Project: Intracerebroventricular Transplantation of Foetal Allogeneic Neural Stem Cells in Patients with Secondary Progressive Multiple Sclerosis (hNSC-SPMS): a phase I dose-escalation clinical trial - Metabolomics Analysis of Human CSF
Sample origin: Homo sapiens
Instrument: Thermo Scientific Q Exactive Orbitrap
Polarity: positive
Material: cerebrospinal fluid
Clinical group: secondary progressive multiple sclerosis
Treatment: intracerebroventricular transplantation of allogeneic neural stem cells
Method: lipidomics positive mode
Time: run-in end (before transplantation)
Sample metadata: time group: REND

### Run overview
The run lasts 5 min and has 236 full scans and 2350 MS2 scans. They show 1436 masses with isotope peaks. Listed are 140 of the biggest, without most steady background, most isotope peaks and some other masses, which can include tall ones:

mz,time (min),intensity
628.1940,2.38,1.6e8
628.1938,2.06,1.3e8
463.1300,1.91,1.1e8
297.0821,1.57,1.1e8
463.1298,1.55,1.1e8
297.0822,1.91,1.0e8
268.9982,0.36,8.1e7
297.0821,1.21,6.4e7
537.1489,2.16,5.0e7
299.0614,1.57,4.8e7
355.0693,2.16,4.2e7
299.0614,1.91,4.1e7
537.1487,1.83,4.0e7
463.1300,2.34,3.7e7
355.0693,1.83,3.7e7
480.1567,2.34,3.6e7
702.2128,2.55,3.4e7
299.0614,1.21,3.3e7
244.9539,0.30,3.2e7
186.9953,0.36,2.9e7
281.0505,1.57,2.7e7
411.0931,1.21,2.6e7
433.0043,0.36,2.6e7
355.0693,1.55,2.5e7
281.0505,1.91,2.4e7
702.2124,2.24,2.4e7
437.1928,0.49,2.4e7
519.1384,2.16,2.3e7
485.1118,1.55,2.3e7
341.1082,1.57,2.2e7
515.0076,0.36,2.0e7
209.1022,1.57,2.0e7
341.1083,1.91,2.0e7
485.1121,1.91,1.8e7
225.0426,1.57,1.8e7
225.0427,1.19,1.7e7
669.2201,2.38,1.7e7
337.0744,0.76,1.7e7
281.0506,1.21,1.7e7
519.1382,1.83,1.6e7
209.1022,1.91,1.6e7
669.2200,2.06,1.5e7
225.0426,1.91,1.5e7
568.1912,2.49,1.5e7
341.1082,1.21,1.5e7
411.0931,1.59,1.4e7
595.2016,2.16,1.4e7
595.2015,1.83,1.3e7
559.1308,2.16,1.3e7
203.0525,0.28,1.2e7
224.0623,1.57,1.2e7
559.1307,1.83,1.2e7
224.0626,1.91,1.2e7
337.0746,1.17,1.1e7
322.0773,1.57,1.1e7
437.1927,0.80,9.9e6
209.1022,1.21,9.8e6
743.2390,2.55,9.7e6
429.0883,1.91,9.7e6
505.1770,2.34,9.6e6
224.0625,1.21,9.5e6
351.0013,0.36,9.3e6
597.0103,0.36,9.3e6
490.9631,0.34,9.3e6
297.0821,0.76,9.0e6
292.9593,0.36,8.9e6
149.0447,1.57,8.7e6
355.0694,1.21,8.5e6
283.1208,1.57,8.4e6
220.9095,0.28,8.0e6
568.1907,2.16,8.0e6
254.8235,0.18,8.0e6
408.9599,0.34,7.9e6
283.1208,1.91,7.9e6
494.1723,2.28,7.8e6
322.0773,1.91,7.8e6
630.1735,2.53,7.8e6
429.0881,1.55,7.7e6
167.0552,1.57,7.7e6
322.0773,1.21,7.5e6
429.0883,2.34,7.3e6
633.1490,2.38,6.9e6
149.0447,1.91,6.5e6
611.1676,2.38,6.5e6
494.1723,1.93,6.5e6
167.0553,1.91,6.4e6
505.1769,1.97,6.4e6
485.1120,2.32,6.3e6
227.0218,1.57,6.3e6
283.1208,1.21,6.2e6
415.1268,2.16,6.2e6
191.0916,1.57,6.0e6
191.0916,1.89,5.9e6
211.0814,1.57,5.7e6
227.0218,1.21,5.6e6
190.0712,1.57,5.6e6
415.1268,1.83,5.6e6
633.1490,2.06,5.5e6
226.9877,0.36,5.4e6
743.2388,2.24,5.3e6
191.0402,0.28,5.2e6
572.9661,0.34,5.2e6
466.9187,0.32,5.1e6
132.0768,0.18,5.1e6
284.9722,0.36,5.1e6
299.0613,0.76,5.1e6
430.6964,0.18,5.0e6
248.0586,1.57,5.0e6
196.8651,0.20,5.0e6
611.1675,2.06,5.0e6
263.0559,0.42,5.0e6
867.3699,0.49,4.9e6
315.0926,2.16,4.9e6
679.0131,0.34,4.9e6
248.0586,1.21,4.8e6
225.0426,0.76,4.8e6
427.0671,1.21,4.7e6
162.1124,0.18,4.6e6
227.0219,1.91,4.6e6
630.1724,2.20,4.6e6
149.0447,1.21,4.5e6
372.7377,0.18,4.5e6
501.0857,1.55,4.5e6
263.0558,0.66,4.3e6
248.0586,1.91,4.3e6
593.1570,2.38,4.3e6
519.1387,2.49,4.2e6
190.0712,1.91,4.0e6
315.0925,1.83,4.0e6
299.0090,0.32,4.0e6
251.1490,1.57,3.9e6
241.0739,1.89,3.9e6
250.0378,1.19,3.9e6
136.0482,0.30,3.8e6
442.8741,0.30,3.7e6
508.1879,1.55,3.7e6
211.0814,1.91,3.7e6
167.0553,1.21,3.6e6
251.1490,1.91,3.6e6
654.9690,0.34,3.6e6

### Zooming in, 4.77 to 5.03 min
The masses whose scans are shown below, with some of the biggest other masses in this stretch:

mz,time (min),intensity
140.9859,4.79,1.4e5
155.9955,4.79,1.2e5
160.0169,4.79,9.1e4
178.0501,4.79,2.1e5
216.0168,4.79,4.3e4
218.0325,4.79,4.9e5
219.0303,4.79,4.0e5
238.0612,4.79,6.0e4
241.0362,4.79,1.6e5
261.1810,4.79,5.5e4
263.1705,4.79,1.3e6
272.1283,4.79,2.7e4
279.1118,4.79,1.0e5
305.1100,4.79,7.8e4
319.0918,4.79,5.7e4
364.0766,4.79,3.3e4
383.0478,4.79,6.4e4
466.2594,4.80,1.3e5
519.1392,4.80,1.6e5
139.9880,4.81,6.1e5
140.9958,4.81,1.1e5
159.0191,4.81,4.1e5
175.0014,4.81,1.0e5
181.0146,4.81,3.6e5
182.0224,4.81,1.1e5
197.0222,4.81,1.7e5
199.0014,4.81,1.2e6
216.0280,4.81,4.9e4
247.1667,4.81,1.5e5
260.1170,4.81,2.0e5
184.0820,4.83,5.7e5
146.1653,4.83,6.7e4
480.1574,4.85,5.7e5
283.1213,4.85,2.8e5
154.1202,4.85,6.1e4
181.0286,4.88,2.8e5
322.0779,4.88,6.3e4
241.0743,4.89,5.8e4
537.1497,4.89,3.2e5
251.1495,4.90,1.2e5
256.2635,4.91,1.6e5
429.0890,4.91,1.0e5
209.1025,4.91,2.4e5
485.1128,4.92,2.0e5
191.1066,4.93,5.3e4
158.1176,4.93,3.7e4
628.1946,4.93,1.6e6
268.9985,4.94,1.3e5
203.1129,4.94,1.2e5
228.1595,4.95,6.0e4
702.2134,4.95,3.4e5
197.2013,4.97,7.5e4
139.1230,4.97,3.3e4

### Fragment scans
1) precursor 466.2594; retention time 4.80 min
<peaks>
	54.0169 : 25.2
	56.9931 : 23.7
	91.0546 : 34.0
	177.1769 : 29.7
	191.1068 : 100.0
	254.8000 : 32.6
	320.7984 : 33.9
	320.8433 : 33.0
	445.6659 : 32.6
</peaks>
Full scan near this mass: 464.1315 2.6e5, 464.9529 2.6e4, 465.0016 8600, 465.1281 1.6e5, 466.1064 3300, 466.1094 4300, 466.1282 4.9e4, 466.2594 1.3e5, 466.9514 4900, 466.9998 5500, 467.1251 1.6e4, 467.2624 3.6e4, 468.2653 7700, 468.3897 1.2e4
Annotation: Tentative composition C28H36NO5+. Much of the strong signal is not assigned to this ion.

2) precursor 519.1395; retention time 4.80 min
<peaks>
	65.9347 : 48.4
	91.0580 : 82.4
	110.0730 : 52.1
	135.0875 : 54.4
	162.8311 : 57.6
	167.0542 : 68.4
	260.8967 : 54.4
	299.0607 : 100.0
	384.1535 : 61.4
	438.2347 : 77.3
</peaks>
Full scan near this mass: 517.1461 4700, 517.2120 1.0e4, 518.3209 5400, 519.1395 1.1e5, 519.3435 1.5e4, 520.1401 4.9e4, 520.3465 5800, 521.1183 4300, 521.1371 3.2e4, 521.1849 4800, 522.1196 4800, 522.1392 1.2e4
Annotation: Reads as siloxane background ion. This scan alone may not settle the call.

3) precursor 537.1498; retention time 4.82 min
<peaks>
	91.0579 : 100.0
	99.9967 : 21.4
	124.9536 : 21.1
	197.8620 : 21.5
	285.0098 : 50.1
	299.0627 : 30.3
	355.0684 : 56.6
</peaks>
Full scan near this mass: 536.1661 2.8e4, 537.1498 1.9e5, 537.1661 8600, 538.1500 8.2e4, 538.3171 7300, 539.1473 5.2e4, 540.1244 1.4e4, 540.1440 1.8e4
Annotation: Reads as siloxane background ion.

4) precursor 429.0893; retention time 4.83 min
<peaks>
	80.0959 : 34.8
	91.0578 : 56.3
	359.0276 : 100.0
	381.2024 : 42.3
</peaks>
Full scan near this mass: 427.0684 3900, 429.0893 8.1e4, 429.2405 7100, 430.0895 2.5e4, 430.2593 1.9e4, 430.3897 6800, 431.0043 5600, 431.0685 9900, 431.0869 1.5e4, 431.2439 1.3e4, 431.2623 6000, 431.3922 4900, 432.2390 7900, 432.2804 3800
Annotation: Reads as siloxane background ion. This scan alone may not settle the call.

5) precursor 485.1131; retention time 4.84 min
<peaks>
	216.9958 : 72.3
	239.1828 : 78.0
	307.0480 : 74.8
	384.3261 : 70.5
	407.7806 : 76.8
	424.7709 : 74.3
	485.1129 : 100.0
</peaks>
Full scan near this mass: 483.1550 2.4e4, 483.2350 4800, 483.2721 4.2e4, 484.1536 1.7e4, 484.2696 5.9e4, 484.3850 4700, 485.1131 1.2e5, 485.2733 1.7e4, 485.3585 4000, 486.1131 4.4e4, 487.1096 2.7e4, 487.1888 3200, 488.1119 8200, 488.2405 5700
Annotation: Tentative composition C23H21F3N2NaO3S+. Another ion of the same compound would help confirm this. Much of the strong signal is not assigned to this ion.

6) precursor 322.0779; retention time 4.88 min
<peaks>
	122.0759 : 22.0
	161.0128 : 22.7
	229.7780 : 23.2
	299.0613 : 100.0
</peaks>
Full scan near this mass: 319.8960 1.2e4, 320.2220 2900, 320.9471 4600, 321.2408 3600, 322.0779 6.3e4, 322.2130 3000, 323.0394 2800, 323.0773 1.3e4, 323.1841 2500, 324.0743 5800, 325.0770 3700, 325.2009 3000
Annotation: Reads as siloxane background ion. This scan alone may not settle the call.

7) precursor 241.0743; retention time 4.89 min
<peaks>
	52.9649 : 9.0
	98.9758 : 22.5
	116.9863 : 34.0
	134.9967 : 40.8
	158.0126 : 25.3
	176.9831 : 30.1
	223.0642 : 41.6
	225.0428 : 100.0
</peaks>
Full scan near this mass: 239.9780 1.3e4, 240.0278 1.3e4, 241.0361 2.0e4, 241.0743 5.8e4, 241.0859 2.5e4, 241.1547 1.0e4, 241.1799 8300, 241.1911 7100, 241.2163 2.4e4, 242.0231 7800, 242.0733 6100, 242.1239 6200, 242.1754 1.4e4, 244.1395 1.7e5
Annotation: Reads as siloxane background ion. The spectrum may be mixed.

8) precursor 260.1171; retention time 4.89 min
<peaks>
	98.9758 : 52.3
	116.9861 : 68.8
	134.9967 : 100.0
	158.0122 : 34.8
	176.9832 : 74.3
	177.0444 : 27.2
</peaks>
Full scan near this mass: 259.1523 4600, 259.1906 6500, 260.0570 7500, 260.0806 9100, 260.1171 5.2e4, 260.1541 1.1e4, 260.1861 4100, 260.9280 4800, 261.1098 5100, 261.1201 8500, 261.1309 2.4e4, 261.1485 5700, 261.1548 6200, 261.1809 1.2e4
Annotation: Likely calcium adduct ion: CaC10H22NO4+.

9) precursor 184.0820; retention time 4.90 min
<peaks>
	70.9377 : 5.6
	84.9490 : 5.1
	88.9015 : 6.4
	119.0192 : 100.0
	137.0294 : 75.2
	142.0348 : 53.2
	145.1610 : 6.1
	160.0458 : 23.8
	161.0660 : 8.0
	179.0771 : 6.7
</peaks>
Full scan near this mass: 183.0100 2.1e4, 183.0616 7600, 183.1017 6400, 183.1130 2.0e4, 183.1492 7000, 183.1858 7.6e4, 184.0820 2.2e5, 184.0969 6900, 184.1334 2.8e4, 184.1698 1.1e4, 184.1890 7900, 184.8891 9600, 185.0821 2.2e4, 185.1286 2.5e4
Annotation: Likely magnesium adduct ion: MgC7H14NO3+.

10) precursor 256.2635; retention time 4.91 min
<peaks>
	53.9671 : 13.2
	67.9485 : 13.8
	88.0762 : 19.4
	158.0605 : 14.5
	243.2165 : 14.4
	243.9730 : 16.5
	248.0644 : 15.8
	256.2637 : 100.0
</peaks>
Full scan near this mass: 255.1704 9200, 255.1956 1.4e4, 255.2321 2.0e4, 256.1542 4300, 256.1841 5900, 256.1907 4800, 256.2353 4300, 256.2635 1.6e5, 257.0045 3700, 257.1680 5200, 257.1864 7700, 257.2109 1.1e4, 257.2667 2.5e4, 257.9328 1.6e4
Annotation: Tentative composition C16H34NO+.

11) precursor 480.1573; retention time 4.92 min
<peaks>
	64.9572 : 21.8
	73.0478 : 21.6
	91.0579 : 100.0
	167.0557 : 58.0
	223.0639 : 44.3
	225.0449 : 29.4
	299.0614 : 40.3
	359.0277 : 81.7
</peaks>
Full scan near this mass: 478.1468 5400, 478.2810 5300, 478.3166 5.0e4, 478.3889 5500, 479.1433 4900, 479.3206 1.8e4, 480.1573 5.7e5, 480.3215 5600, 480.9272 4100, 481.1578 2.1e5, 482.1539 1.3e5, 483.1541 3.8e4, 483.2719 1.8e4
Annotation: Reads as siloxane background ion.

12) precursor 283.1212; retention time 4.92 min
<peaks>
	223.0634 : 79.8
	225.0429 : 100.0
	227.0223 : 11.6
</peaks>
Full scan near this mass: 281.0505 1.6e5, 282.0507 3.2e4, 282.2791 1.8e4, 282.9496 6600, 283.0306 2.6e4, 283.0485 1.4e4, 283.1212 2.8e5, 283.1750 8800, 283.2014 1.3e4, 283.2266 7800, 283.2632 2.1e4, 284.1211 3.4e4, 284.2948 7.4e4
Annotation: Reads as siloxane background ion.

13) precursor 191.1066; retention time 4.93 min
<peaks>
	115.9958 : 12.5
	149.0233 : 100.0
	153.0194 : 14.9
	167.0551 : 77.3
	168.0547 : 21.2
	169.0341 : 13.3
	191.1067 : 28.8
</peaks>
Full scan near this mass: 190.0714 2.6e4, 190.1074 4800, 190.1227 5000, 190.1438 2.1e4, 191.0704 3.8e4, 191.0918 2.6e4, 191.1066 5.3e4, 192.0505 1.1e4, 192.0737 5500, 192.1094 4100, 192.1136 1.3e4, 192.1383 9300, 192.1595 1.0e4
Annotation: Reads as siloxane background ion. This scan alone may not settle the call. The spectrum may be mixed.

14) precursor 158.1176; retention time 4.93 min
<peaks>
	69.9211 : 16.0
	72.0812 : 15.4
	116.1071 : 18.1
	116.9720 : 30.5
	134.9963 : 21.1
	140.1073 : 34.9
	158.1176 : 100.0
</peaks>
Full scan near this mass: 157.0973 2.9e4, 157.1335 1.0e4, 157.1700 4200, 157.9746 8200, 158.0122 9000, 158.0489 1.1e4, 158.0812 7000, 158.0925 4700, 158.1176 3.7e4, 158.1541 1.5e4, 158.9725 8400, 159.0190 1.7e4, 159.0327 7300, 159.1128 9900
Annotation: Tentative composition C8H16NO2+. The spectrum may be mixed.
Ranked candidates for C8H15NO2 [M+H]+: CCCN1CCC(=O)C(O)C1 (in silico) (12%); something else (88%)
Annotated peaks: m/z 158.1176 precursor; m/z 140.1073 C8H14NO+ (H2O lost); m/z 116.1071 C6H14NO+ (C2H2O lost); m/z 72.0812 C4H10N+ (C4H6O2 lost)

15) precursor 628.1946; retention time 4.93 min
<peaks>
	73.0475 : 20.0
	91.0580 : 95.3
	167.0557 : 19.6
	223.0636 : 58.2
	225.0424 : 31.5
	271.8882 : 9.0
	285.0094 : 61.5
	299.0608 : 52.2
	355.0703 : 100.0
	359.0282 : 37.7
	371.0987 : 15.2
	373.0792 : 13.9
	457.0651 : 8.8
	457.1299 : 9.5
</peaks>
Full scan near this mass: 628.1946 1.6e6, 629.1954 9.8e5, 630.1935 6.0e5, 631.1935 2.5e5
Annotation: Reads as siloxane background ion.

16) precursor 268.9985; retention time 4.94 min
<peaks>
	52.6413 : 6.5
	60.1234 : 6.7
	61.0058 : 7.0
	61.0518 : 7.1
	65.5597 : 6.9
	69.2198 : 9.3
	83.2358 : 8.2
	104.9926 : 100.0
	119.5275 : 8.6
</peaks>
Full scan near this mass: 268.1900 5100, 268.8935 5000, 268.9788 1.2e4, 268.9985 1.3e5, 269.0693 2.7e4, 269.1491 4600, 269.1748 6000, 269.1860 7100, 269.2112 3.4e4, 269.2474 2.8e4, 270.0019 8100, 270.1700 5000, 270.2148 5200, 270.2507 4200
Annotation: Likely salt cluster ion: C6H9O6Na4+. This scan alone may not settle the call.

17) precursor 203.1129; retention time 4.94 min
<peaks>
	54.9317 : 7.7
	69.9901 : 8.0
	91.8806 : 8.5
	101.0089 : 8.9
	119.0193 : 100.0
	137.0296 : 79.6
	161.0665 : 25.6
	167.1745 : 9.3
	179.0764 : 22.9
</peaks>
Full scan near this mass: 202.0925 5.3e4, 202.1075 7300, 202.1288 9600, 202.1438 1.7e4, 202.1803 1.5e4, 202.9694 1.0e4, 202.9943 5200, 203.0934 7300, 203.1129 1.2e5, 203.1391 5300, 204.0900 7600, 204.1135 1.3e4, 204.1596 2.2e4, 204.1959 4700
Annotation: Likely magnesium adduct ion: MgC8H19O4+.

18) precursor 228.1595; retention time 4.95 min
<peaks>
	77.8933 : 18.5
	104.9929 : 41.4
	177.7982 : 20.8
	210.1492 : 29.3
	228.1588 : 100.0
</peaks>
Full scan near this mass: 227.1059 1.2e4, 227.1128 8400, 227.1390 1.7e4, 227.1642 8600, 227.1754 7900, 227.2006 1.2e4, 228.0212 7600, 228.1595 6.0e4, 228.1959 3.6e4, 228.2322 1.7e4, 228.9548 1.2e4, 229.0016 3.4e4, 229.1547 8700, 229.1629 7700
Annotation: Tentative composition C12H22NO3+. The spectrum may be mixed.

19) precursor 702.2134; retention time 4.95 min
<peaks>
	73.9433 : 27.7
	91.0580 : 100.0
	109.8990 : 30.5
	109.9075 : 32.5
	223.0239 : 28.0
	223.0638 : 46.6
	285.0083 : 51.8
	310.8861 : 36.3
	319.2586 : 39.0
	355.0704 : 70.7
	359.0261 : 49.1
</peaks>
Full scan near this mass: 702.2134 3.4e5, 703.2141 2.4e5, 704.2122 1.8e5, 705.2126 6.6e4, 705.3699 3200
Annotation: Reads as siloxane background ion. This scan alone may not settle the call.

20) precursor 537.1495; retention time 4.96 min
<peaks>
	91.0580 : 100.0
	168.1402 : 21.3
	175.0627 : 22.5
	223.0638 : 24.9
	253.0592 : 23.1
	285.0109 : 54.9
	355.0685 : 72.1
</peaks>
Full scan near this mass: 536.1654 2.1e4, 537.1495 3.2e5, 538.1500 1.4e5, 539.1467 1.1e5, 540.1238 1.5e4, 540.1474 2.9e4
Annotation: Reads as siloxane background ion.

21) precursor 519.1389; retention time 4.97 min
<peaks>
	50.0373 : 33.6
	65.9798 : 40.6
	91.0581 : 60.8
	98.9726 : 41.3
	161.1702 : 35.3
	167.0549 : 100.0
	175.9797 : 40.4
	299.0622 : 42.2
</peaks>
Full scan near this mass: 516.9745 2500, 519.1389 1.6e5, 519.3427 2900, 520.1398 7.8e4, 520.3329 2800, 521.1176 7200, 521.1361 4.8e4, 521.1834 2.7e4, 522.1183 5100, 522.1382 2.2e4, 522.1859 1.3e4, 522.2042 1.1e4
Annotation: Reads as siloxane background ion. This scan alone may not settle the call.

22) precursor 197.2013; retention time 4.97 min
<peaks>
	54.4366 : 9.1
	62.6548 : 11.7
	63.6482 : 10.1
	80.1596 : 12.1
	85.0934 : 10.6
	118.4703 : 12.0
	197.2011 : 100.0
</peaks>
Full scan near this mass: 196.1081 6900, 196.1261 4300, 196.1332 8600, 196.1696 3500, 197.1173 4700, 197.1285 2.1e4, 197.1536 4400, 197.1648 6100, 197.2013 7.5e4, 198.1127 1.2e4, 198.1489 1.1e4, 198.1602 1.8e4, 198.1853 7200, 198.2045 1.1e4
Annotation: Tentative composition C12H25N2+. This scan alone may not settle the call.

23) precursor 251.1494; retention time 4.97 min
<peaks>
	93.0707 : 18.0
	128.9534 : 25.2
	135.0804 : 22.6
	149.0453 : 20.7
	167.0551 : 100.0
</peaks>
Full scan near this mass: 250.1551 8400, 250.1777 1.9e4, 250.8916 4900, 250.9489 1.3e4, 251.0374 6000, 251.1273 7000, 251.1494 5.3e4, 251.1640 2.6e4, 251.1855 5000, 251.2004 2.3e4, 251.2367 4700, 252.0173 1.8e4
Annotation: Reads as siloxane background ion. The spectrum may be mixed.

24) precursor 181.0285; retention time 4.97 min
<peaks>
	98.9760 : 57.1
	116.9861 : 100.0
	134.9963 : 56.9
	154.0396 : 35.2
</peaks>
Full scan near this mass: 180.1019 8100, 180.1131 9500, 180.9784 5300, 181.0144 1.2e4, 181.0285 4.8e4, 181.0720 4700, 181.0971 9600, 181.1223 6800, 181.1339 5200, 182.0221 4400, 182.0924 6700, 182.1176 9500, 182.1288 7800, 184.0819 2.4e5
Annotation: Likely calcium adduct ion: CaC6H9N2O2+. This scan alone may not settle the call. The spectrum may be mixed.

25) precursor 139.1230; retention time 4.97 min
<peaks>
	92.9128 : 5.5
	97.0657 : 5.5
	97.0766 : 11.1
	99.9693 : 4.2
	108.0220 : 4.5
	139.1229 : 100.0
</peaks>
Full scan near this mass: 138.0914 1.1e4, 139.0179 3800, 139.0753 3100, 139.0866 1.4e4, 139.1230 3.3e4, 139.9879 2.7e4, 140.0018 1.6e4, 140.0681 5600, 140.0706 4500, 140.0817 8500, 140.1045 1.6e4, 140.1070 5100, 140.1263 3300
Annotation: Ion formula C8H15N2+; adduct and structure open.

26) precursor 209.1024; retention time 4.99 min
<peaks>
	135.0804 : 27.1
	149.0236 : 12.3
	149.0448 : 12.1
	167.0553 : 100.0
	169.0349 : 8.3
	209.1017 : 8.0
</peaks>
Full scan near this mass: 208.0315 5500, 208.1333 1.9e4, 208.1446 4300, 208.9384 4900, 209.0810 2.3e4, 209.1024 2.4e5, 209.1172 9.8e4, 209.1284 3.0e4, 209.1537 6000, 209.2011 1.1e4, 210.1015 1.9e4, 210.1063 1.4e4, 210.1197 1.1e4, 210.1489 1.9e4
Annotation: Tentative composition C8H17O6+.
Ranked candidates for C8H16O6 [M+H]+: propan-2-yl (2S,3R,4R)-2,3,4,5-tetrahydroxypentanoate, CC(C)OC(=O)C(O)C(O)C(O)CO (19%); something else (81%)
Annotated peaks: m/z 209.1017 precursor; m/z 167.0553 C5H11O6+ (C3H6 lost); m/z 149.0448 C5H9O5+ (C3H8O lost)

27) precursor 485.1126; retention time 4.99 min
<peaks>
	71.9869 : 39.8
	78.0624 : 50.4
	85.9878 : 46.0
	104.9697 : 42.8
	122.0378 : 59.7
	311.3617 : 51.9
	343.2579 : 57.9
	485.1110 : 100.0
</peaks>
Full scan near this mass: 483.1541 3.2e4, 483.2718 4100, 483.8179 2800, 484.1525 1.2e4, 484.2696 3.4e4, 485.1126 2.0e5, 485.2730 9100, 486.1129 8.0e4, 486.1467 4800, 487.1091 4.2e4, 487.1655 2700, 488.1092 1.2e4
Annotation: Tentative composition C23H21F3N2NaO3S+. Another ion of the same compound would help confirm this.

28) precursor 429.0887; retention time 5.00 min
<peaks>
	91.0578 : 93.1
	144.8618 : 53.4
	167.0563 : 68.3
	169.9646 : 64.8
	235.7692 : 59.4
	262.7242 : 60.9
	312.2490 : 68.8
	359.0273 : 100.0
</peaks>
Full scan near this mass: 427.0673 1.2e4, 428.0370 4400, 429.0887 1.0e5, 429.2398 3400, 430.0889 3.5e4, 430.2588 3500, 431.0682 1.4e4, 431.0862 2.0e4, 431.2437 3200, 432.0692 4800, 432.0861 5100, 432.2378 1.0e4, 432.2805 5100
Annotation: Reads as siloxane background ion. This scan alone may not settle the call.

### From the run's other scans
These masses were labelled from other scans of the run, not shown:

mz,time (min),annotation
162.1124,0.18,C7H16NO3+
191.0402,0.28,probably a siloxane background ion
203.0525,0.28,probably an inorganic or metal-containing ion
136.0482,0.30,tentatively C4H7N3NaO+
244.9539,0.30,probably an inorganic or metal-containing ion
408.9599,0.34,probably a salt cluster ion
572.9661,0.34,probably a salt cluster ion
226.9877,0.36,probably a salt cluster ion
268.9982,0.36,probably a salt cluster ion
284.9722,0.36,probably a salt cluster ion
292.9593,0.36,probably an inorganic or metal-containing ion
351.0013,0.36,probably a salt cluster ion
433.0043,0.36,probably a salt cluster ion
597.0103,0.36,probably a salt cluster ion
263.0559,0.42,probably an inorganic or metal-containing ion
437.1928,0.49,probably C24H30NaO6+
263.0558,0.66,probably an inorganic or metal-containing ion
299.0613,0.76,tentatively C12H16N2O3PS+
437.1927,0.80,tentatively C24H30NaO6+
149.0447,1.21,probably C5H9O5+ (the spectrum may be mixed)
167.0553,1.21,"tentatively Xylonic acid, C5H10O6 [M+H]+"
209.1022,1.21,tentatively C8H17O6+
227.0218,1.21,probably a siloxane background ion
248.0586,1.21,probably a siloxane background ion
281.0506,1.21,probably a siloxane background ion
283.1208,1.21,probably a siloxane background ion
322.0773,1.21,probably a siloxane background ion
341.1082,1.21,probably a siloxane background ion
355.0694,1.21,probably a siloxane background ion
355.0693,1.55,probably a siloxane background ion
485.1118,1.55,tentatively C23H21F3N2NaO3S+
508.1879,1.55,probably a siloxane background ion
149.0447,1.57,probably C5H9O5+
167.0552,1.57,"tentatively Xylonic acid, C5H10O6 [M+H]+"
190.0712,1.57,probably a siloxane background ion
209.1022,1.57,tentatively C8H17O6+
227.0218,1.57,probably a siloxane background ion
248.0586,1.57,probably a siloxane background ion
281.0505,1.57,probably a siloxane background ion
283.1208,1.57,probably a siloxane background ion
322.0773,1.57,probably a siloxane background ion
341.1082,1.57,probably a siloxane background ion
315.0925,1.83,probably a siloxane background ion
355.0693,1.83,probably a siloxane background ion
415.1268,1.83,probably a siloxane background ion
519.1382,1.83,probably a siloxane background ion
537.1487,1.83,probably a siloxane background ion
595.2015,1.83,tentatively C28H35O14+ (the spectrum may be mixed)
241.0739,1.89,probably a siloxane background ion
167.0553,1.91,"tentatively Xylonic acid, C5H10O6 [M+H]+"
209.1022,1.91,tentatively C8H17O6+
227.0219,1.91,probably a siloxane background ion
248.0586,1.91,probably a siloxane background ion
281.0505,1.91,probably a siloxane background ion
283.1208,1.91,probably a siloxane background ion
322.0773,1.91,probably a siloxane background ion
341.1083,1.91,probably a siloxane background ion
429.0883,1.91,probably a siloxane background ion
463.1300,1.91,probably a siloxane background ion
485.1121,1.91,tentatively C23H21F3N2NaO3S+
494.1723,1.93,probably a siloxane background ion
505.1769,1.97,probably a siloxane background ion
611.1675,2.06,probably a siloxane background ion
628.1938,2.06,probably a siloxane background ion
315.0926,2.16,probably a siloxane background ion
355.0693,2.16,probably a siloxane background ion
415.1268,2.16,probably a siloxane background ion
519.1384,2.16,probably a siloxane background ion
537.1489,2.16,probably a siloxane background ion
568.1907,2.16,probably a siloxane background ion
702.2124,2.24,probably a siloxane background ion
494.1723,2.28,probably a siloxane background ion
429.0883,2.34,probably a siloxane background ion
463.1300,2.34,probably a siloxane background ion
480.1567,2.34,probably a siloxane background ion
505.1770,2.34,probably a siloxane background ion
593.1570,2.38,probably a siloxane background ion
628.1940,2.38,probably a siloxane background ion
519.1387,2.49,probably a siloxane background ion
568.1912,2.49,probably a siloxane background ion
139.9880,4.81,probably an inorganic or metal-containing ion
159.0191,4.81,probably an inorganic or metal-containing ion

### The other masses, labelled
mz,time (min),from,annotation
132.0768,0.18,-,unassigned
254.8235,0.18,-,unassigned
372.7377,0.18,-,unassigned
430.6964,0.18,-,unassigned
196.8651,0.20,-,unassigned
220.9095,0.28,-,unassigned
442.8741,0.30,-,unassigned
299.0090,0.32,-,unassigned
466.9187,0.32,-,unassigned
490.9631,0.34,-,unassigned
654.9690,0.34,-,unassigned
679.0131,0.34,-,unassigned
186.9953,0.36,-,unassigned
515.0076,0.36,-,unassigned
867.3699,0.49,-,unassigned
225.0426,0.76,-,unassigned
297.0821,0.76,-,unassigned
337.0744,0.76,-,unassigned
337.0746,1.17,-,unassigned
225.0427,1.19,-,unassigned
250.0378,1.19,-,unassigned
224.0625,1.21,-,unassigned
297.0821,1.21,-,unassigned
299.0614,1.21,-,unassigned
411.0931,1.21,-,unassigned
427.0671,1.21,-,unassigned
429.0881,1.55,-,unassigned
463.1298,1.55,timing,probably [M+H]+ of the molecule that gives 485.1118 (tentatively C23H21F3N2O3S)
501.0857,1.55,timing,probably [M+K]+ of the molecule that gives 485.1118 (tentatively C23H21F3N2O3S)
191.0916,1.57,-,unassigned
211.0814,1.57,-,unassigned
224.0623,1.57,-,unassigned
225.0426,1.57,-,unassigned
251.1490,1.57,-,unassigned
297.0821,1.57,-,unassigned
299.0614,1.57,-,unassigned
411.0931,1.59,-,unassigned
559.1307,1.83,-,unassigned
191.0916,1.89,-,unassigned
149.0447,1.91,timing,probably [M+H-H2O]+ of the molecule that gives 167.0553 (tentatively Xylonic acid)
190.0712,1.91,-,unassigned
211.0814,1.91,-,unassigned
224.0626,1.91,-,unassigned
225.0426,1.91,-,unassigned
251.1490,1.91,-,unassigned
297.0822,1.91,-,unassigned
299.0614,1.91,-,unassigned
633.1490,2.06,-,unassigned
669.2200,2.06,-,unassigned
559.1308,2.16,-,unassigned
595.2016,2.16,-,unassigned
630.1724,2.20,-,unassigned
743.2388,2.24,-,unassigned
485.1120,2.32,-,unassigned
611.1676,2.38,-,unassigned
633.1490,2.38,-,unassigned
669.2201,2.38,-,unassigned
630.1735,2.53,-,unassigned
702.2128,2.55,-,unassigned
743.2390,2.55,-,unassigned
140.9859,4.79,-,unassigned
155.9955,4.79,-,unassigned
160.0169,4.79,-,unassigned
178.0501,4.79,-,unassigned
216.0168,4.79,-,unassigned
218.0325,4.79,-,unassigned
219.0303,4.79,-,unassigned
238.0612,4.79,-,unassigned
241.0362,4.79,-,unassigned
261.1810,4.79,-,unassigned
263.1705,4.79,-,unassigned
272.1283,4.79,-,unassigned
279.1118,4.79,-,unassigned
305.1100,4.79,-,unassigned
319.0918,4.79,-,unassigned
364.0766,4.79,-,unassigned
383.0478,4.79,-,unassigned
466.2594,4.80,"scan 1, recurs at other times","tentatively C28H36NO5+ (the spectrum may be mixed) (perhaps background, or a peak's tail)"
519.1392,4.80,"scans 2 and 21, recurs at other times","probably a siloxane background ion (perhaps background, or a peak's tail)"
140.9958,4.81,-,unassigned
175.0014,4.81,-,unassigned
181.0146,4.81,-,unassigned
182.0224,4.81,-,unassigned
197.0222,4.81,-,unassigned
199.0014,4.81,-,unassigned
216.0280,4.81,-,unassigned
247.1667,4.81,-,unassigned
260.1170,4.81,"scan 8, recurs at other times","probably a calcium adduct ion (perhaps background, or a peak's tail)"
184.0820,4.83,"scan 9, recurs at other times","probably a magnesium adduct ion (perhaps background, or a peak's tail)"
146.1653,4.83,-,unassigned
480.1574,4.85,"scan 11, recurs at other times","probably a siloxane background ion (perhaps background, or a peak's tail)"
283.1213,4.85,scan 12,probably a siloxane background ion
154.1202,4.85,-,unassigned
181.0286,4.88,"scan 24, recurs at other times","probably a calcium adduct ion (perhaps background, or a peak's tail)"
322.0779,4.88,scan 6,probably a siloxane background ion
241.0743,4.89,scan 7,probably a siloxane background ion
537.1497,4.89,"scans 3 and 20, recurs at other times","probably a siloxane background ion (perhaps background, or a peak's tail)"
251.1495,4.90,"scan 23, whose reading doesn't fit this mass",unassigned
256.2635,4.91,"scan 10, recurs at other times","tentatively C16H34NO+ (perhaps background, or a peak's tail)"
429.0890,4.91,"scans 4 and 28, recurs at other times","probably a siloxane background ion (perhaps background, or a peak's tail)"
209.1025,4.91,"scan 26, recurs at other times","tentatively C8H17O6+ (perhaps background, or a peak's tail)"
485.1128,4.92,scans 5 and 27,tentatively C23H21F3N2NaO3S+ (the spectrum may be mixed)
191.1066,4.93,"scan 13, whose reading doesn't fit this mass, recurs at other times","unassigned (perhaps background, or a peak's tail)"
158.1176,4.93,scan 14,tentatively C8H16NO2+ (the spectrum may be mixed)
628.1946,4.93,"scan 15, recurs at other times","probably a siloxane background ion (perhaps background, or a peak's tail)"
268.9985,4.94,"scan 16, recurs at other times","probably a salt cluster ion (perhaps background, or a peak's tail)"
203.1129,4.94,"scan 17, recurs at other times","probably a magnesium adduct ion (perhaps background, or a peak's tail)"
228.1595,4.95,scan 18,tentatively C12H22NO3+ (the spectrum may be mixed)
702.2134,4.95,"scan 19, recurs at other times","probably a siloxane background ion (perhaps background, or a peak's tail)"
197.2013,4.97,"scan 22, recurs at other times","tentatively C12H25N2+ (perhaps background, or a peak's tail)"
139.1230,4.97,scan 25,probably C8H15N2+

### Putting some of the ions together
- At 1.55 min, 3 masses probably come from one molecule, C23H21F3N2O3S: 485.1118 [M+Na]+, 463.1298 [M+H]+ and 501.0857 [M+K]+.
- At 1.91 min, 2 masses probably come from one molecule, tentatively Xylonic acid (C5H10O6): 167.0553 [M+H]+ and 149.0447 [M+H-H2O]+.